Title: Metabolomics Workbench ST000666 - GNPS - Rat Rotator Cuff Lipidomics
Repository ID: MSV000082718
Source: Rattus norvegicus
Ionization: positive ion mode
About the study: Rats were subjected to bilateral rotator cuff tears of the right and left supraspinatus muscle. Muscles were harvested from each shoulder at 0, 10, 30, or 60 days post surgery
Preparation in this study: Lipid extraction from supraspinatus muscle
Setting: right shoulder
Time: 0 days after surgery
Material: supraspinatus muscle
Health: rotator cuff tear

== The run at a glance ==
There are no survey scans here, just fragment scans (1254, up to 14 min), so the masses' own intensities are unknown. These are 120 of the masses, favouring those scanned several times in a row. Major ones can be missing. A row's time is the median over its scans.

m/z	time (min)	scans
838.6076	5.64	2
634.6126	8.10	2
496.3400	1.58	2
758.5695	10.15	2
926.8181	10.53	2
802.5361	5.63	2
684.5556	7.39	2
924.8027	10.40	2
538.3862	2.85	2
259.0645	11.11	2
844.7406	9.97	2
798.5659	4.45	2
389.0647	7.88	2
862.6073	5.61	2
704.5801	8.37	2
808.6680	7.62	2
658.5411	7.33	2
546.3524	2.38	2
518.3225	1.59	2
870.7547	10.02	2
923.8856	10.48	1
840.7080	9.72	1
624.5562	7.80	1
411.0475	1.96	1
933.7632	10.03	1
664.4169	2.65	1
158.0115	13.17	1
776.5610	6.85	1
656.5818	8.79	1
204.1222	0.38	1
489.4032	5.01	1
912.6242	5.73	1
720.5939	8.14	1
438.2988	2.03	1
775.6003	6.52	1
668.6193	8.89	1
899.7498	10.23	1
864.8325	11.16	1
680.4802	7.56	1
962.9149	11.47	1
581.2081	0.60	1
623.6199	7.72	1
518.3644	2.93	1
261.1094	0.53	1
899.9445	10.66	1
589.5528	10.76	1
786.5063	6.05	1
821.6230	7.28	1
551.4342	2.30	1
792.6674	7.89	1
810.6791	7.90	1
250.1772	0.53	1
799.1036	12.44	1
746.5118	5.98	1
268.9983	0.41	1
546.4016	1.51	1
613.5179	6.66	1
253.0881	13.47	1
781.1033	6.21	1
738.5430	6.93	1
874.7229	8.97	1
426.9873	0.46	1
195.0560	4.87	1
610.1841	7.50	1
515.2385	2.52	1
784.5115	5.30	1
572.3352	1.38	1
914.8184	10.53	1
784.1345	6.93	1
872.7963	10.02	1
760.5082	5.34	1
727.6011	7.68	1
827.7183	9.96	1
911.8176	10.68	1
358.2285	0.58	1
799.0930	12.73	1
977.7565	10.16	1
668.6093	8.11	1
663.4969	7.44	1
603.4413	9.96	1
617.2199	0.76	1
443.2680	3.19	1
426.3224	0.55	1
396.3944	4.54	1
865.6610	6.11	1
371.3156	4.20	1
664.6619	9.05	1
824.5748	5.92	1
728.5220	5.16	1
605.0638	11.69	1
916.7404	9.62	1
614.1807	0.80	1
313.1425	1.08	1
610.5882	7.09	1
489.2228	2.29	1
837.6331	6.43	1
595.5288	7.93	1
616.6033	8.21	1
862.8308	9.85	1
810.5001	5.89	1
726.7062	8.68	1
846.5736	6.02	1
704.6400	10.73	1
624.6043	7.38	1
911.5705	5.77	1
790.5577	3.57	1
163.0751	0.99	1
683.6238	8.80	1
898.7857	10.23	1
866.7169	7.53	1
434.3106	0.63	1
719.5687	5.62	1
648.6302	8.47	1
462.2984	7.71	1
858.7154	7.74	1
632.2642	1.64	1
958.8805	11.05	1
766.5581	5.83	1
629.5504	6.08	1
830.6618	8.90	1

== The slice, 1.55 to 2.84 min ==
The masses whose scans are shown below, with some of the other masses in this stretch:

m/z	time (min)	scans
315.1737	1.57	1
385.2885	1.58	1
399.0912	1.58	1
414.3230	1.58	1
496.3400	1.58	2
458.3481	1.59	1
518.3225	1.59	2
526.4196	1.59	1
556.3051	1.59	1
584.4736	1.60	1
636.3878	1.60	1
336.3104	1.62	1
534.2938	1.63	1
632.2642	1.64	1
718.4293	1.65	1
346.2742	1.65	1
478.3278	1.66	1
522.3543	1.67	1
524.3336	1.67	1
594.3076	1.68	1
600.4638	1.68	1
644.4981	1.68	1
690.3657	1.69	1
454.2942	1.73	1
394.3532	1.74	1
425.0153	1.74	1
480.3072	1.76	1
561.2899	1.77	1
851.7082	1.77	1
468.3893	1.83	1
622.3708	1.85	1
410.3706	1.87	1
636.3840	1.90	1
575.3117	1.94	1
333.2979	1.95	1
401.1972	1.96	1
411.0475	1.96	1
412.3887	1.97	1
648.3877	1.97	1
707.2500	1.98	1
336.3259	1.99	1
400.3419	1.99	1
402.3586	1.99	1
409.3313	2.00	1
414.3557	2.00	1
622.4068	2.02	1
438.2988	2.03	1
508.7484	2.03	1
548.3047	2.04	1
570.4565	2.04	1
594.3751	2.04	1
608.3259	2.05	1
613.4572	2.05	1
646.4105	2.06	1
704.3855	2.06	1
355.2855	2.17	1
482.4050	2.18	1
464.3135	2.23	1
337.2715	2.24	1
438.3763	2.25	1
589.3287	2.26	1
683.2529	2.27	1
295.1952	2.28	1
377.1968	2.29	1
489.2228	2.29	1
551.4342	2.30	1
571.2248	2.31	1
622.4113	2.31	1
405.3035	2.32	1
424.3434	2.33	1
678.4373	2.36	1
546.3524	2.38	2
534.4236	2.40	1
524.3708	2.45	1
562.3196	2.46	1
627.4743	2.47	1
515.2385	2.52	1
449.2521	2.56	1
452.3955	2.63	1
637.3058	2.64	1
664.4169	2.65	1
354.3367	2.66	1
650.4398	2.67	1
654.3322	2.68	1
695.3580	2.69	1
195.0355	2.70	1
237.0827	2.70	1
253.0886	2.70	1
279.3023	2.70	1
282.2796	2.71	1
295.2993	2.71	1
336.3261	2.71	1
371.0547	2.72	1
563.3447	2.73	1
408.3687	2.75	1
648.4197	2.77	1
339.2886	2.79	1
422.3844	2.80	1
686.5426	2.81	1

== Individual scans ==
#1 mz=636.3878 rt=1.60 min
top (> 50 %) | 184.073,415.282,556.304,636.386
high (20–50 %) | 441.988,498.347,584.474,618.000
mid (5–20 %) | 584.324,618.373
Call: Fragment formulas: 556.304 C28H47NO8P+, 415.282 C19H44O7P+, 184.073 C5H15NO4P+. Tentative composition C31H59NO10P+.

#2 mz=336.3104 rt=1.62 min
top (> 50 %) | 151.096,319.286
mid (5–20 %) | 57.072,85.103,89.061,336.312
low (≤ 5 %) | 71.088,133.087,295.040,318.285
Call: Fragments: 319.286 C18H39O4+, 151.096 C6H15O4+. Tentatively Triethylene Glycol Monododecyl Ether, CCCCCCCCCCCCOCCOCCOCCO or a related isomer (C18H38O4, [M+NH4]+).

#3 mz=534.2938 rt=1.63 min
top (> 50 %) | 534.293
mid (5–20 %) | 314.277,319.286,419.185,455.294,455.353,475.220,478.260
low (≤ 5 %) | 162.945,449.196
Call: Precursor loses C3H9N to 475.220. Formula: undetermined. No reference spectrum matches.

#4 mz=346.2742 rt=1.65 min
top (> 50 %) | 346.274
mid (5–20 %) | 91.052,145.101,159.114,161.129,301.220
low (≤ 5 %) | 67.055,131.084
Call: The ion is C22H36NO2+.

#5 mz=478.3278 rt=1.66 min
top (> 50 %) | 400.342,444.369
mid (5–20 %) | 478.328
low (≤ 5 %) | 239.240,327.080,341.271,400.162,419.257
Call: Tentative composition C24H49NO6P+. This ion alone may not settle the call.

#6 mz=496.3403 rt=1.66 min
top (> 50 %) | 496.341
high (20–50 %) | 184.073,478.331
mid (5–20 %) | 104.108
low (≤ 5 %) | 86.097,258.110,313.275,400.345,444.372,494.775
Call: Peaks explained: 478.331 C24H49NO6P+, 184.073 C5H15NO4P+. Fragments are those of a lysophosphatidylcholine. Mass fits LPC 16:0, C24H50NO7P, as [M+H]+.

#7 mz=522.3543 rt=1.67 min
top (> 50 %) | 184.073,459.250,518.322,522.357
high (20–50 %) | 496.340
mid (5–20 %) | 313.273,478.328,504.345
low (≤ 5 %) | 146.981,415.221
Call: Peaks explained: 496.340 C24H51NO7P+, 184.073 C5H15NO4P+. The ion is C26H53NO7P+.

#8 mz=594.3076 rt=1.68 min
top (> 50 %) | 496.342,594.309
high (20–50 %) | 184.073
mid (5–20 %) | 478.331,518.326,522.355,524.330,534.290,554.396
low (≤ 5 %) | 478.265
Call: Ranked ion formulas (unconfirmed): C29H49NNaO8S+, score 0.12. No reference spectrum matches.

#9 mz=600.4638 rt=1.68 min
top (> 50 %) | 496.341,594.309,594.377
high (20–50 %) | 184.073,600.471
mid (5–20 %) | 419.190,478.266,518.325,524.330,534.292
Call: Tentative composition C30H66NO10+. A better scan would help confirm this. Much of the strong signal is not assigned to this ion.

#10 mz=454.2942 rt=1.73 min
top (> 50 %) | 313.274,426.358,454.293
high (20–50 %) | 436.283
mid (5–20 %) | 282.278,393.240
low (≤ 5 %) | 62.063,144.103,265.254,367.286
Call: Assigned product ions: 436.283 C21H43NO6P+, 313.274 C19H37O3+. [M+H]+ of LPE 16:0, C21H44NO7P (rule-based lipid annotation).

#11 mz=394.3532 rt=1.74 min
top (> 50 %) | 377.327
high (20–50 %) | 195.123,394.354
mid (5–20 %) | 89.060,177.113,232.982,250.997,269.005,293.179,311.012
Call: Precursor loses NH3 to 377.327. Tentative composition C21H48NO5+. This spectrum alone may not be enough to confirm it.

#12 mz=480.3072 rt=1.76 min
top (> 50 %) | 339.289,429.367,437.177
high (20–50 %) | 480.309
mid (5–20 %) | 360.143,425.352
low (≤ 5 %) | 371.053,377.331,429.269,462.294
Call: Fragments are those of a lysophosphatidylethanolamine. Mass fits LPE 18:1, C23H46NO7P, as [M+H]+.

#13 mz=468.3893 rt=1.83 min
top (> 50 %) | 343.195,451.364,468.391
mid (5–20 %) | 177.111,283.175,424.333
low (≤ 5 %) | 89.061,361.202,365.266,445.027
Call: Precursor loses NH3 to 451.364. Tentative composition C24H54NO7+. This spectrum alone may not be enough to confirm it.

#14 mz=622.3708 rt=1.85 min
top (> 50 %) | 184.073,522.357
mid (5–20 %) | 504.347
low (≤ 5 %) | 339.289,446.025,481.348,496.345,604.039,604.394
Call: Fragment formulas: 522.357 C26H53NO7P+, 504.347 C26H51NO6P+, 184.073 C5H15NO4P+. Ion C30H57NO10P+, likely [M+H]+ of C30H56NO10P; structure open.

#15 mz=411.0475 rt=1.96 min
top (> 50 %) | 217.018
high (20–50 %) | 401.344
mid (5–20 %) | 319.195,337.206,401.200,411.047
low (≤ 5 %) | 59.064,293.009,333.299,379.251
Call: Ranked ion formulas (unconfirmed): C16H15N2O9S+, score 0.11. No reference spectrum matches.

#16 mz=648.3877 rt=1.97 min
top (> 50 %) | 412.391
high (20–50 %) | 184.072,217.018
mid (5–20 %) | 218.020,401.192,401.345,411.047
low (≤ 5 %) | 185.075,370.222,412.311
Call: Fragments: 401.192 C16H34O9P+, 184.072 C5H15NO4P+. Tentative composition C32H59NO10P+.

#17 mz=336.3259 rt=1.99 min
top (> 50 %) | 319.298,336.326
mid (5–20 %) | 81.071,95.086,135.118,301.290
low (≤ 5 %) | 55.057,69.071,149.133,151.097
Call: Assigned ions: 319.298 C22H39O+, 301.290 C22H37+, 149.133 C11H17+, 95.086 C7H11+, 81.071 C6H9+, 69.071 C5H9+. The ion is C22H42NO+.

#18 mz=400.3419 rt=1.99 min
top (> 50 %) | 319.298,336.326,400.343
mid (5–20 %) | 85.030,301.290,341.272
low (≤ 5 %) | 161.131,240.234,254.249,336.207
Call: Fragment formulas: 336.326 C22H42NO+, 319.298 C22H39O+, 301.290 C22H37+, 254.249 C16H32NO+. The ion is C23H46NO4+.

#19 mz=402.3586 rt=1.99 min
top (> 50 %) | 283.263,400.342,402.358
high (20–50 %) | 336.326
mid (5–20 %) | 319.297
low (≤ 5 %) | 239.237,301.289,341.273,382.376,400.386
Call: Ranked ion formulas (unconfirmed): C23H48NO4+, score 0.75. If C23H48NO4+: peaks explained: 336.326 C22H42NO+, 283.263 C18H35O2+. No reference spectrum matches.

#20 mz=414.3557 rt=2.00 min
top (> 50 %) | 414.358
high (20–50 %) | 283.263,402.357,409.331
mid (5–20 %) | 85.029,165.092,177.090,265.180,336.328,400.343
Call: Small ions: 85.029 C4H5O2+. Formula: undetermined. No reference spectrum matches.

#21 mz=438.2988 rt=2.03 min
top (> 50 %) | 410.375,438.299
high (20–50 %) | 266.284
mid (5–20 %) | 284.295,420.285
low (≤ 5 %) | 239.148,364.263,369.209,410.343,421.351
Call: Assigned product ions: 420.285 C21H43NO5P+, 284.295 C18H38NO+, 266.284 C18H36N+. The ion is C21H45NO6P+.

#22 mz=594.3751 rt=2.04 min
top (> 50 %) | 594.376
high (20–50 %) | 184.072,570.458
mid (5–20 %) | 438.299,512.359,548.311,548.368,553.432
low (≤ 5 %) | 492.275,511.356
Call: Precursor loses CH2O2 to 548.368. Fragment formulas: 548.368 C28H55NO7P+, 184.072 C5H15NO4P+. Tentative composition C29H57NO9P+.

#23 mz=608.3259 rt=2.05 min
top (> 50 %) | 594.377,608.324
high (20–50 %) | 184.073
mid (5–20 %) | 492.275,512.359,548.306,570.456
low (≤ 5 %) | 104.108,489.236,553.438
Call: Precursor loses C2H4O2 to 548.306. Small ions: 104.108 C5H14NO+. Formula: undetermined. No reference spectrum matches.

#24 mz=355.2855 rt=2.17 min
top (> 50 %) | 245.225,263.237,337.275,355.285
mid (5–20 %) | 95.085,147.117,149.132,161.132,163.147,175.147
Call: Losses: H2O (water) to 337.275. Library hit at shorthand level: MG 18:2 | C21H38O4 | [M+H]+. The chain is known only by its carbons and double bonds.

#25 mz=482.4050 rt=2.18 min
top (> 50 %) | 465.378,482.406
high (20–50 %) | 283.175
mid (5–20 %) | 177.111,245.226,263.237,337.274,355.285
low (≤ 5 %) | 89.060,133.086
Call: Precursor loses NH3 to 465.378. Ion C25H56NO7+, likely [M+NH4]+ of C25H52O7; structure open. A better scan would help confirm this.
Ranked candidates for C25H52O7 [M+NH4]+:
  CCCCCCCCCCCCCOCCOCCOCCOCCOCCOCCO (0.35)
  CC(C)CCCCCCCCCCOCCOCCOCCOCCOCCOCCO (0.03)
  not listed (0.62)

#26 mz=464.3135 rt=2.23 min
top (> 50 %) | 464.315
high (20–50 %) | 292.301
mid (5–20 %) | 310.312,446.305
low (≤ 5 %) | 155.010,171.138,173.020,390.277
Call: Assigned ions: 446.305 C23H45NO5P+, 310.312 C20H40NO+, 292.301 C20H38N+. [M+H]+ of LPE O-18:2, C23H46NO6P.

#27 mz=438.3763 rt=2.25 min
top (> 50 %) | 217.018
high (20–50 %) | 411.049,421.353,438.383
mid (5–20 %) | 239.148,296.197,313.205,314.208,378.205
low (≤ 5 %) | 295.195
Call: Tentative composition C23H52NO6+. A better scan would help confirm this.

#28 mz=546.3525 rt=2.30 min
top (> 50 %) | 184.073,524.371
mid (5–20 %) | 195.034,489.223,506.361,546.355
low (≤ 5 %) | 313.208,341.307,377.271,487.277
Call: The ion is C26H54NNaO7P+. Much of the strong signal is not assigned to this ion.

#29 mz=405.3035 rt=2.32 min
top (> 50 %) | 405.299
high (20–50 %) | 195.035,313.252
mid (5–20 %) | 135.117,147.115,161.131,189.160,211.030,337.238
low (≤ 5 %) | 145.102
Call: Small ions: 145.102 C11H13+, 135.117 C10H15+. Formula: undetermined. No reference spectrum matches.

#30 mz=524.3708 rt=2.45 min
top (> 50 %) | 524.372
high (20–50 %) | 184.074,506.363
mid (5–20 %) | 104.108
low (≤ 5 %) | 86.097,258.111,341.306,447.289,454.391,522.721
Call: Assigned product ions: 506.363 C26H53NO6P+, 184.074 C5H15NO4P+, 104.108 C5H14NO+. LPC 18:0, C26H54NO7P, [M+H]+; lysophosphatidylcholine by its class-specific fragments.

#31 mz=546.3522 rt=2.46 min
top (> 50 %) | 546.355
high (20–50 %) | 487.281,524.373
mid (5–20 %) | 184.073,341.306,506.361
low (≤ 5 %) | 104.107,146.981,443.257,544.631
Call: Elutes with scan 30, and the two masses fit one molecule, C26H54NO7P, as [M+H]+ there and [M+Na]+ here. Assigned product ions: 487.281 C23H45NaO7P+, 341.306 C21H41O3+, 104.107 C5H14NO+. Probably LPC 18:0 or its isomer PC O-18:0, C26H54NO7P, as [M+Na]+.

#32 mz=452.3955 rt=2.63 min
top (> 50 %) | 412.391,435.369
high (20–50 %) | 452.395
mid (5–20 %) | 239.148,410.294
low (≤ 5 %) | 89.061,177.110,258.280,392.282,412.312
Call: Precursor loses NH3 to 435.369. Fragments: 435.369 C24H51O6+, 239.148 C10H23O6+. The ion is C24H54NO6+.

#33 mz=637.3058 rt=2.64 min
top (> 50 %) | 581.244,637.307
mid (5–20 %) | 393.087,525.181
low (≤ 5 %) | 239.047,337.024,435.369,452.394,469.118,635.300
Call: Precursor loses C4H8 to 581.244. Tentative composition C33H51O8P2+. This ion alone may not settle the call.

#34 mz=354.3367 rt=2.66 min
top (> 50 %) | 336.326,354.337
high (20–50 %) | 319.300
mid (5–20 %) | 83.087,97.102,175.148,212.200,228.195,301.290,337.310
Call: Fragments: 337.310 C22H41O2+, 336.326 C22H42NO+, 319.300 C22H39O+. The ion is C22H44NO2+.

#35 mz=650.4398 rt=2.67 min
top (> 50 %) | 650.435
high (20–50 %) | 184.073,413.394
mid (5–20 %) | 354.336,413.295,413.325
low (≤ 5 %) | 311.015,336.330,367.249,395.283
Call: Assigned ions: 413.325 C24H45O5+, 354.336 C22H44NO2+, 184.073 C5H15NO4P+. Probably PC 25:1;O, C33H64NO9P, as [M+H]+.

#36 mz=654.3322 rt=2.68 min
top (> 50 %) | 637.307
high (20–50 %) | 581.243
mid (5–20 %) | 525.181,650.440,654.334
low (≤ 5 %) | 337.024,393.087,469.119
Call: Precursor loses NH3 to 637.307. Assigned product ions: 637.307 C33H51O8P2+, 581.243 C29H43O8P2+, 525.181 C25H35O8P2+. Tentatively CC(C)(C)c1ccc(OP2(=O)OCC3(CO2)COP(=O)(Oc2ccc(C(C)(C)C)cc2C(C)(C)C)OC3)c(C(C)(C)C)c1 (C33H50O8P2, [M+NH4]+).
Ranked candidates for C33H50O8P2 [M+NH4]+:
  CC(C)(C)c1ccc(OP2(=O)OCC3(CO2)COP(=O)(Oc2ccc(C(C)(C)C)cc2C(C)(C)C)OC3)c(C(C)(C)C)c1 (0.63)
  not listed (0.37)

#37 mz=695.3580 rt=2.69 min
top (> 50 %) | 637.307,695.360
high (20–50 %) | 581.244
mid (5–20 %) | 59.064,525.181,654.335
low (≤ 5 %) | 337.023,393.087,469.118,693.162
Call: Tentative composition C35H57N2O8P2+. This ion alone may not settle the call.

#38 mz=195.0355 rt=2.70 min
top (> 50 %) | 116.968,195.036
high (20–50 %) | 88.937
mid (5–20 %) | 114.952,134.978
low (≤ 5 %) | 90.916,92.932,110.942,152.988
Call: Reads as inorganic or metal-containing ion.

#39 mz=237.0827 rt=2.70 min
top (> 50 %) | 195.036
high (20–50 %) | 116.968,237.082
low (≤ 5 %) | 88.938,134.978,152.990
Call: Reads as inorganic or metal-containing ion.

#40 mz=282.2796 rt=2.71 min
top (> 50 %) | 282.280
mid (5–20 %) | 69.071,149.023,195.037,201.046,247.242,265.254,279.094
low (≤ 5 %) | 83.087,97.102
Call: Precursor loses NH3 to 265.254, H2O + NH3 to 247.242. Fragment formulas: 265.254 C18H33O+, 247.242 C18H31+. The ion is C18H36NO+.

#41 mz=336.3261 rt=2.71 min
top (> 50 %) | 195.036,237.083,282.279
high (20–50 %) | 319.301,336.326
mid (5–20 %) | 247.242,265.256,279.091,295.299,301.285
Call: The ion is C22H42NO+. This ion alone may not settle the call.

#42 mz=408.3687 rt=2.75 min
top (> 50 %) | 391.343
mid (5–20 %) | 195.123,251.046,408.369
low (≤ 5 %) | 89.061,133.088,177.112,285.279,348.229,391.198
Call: Ion C22H50NO5+, likely [M+NH4]+ of C22H46O5; structure open.
Ranked candidates for C22H46O5 [M+NH4]+:
  2-[2-[2-(2-tetradecoxyethoxy)ethoxy]ethoxy]ethanol, CCCCCCCCCCCCCCOCCOCCOCCOCCO (0.50)
  not listed (0.50)

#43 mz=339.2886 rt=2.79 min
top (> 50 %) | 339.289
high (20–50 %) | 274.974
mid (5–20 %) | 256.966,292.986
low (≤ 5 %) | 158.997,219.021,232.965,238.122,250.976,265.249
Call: Formula: undetermined. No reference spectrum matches.

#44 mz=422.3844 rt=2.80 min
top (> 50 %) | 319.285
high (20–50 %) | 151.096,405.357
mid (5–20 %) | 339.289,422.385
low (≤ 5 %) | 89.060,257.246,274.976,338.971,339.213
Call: Ion C23H52NO5+, likely [M+NH4]+ of C23H48O5; structure open.

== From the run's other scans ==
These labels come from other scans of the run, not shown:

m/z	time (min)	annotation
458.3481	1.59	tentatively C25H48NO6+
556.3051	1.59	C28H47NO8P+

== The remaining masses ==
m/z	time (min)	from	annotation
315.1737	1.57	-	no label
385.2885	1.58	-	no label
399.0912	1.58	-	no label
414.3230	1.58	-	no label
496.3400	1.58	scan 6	LPC 16:0, C24H50NO7P [M+H]+
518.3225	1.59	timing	probably [M+Na]+ of the molecule that gives 496.3400 (LPC 16:0)
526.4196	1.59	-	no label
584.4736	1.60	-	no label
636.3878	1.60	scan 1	tentatively C31H59NO10P+
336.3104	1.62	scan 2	tentatively Triethylene Glycol Monododecyl Ether or an isomer, C18H38O4 [M+NH4]+, usually a lab contaminant
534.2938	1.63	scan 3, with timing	probably [M+K]+ of the molecule that gives 496.3400 (LPC 16:0)
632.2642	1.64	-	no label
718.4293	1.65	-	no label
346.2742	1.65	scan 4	probably C22H36NO2+
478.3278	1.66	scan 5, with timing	probably [M+H-H2O]+ of the molecule that gives 496.3400 (LPC 16:0)
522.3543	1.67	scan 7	probably C26H53NO7P+
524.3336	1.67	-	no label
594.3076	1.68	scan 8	no label
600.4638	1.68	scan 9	tentatively C30H66NO10+ (the spectrum may be mixed)
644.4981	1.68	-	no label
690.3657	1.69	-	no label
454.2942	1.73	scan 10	LPE 16:0, C21H44NO7P [M+H]+
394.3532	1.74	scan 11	tentatively C21H48NO5+
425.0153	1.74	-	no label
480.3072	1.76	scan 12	LPE 18:1, C23H46NO7P [M+H]+
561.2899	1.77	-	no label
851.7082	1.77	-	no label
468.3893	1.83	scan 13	tentatively C24H54NO7+
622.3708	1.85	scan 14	probably C30H56NO10P [M+H]+
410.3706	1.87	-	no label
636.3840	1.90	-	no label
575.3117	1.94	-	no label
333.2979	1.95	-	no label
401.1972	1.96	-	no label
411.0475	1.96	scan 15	no label
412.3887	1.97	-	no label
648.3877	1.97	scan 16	tentatively C32H59NO10P+
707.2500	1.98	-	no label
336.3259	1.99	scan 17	C22H42NO+
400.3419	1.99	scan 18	C23H46NO4+
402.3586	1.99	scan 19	no label
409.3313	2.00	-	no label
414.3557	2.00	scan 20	no label
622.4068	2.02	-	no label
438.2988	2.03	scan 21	probably C21H45NO6P+
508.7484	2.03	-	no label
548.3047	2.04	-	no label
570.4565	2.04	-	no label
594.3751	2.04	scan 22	tentatively C29H57NO9P+
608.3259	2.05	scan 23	no label
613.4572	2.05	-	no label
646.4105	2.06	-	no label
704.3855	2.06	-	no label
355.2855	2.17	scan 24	putatively MG 18:2, C21H38O4 [M+H]+
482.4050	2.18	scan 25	probably C25H52O7 [M+NH4]+
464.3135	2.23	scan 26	LPE O-18:2, C23H46NO6P [M+H]+
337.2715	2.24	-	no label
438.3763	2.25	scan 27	tentatively C23H52NO6+
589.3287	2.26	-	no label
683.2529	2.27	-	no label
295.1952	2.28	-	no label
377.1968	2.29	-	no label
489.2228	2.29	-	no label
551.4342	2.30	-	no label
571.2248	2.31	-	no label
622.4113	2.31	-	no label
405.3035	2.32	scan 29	no label
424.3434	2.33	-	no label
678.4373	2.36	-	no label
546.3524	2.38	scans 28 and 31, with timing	probably [M+Na]+ of the molecule that gives 524.3708 (LPC 18:0)
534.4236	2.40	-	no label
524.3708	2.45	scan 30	LPC 18:0, C26H54NO7P [M+H]+
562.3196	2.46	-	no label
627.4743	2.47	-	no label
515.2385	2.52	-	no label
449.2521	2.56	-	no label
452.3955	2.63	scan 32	probably C24H54NO6+
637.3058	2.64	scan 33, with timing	probably [M+H]+ of the molecule that gives 654.3322 (C33H50O8P2), usually a lab contaminant
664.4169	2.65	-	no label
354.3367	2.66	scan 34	C22H44NO2+
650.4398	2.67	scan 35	likely PC 25:1;O, C33H64NO9P [M+H]+
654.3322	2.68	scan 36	tentatively CC(C)(C)c1ccc(OP2(=O)OCC3(CO2)COP(=O)(Oc2ccc(C(C)(C)C)cc2C(C)(C)C)OC3)c(C(C)(C)C)c1, C33H50O8P2 [M+NH4]+, usually a lab contaminant
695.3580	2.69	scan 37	tentatively C35H57N2O8P2+
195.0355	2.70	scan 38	probably an inorganic or metal-containing ion
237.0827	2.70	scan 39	probably an inorganic or metal-containing ion
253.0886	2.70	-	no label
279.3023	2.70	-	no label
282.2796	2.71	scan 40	probably C18H36NO+
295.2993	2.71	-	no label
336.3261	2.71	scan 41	probably C22H42NO+
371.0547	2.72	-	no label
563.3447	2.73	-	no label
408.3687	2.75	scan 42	probably C22H46O5 [M+NH4]+
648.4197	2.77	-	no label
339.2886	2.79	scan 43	no label
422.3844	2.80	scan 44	probably C23H48O5 [M+NH4]+
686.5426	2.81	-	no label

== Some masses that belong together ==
- At 1.58 min, 4 masses probably come from one molecule, LPC 16:0 (C24H50NO7P): 496.3400 [M+H]+, 518.3225 [M+Na]+, 534.2938 [M+K]+ and 478.3278 [M+H-H2O]+.
- At 2.45 min, 2 masses probably come from one molecule, LPC 18:0 (C26H54NO7P): 524.3708 [M+H]+ and 546.3524 [M+Na]+.
- At 2.68 min, 2 masses probably come from one molecule, tentatively CC(C)(C)c1ccc(OP2(=O)OCC3(CO2)COP(=O)(Oc2ccc(C(C)(C)C)cc2C(C)(C)C)OC3)c(C(C)(C)C)c1 (C33H50O8P2), usually a lab contaminant: 654.3322 [M+NH4]+ and 637.3058 [M+H]+.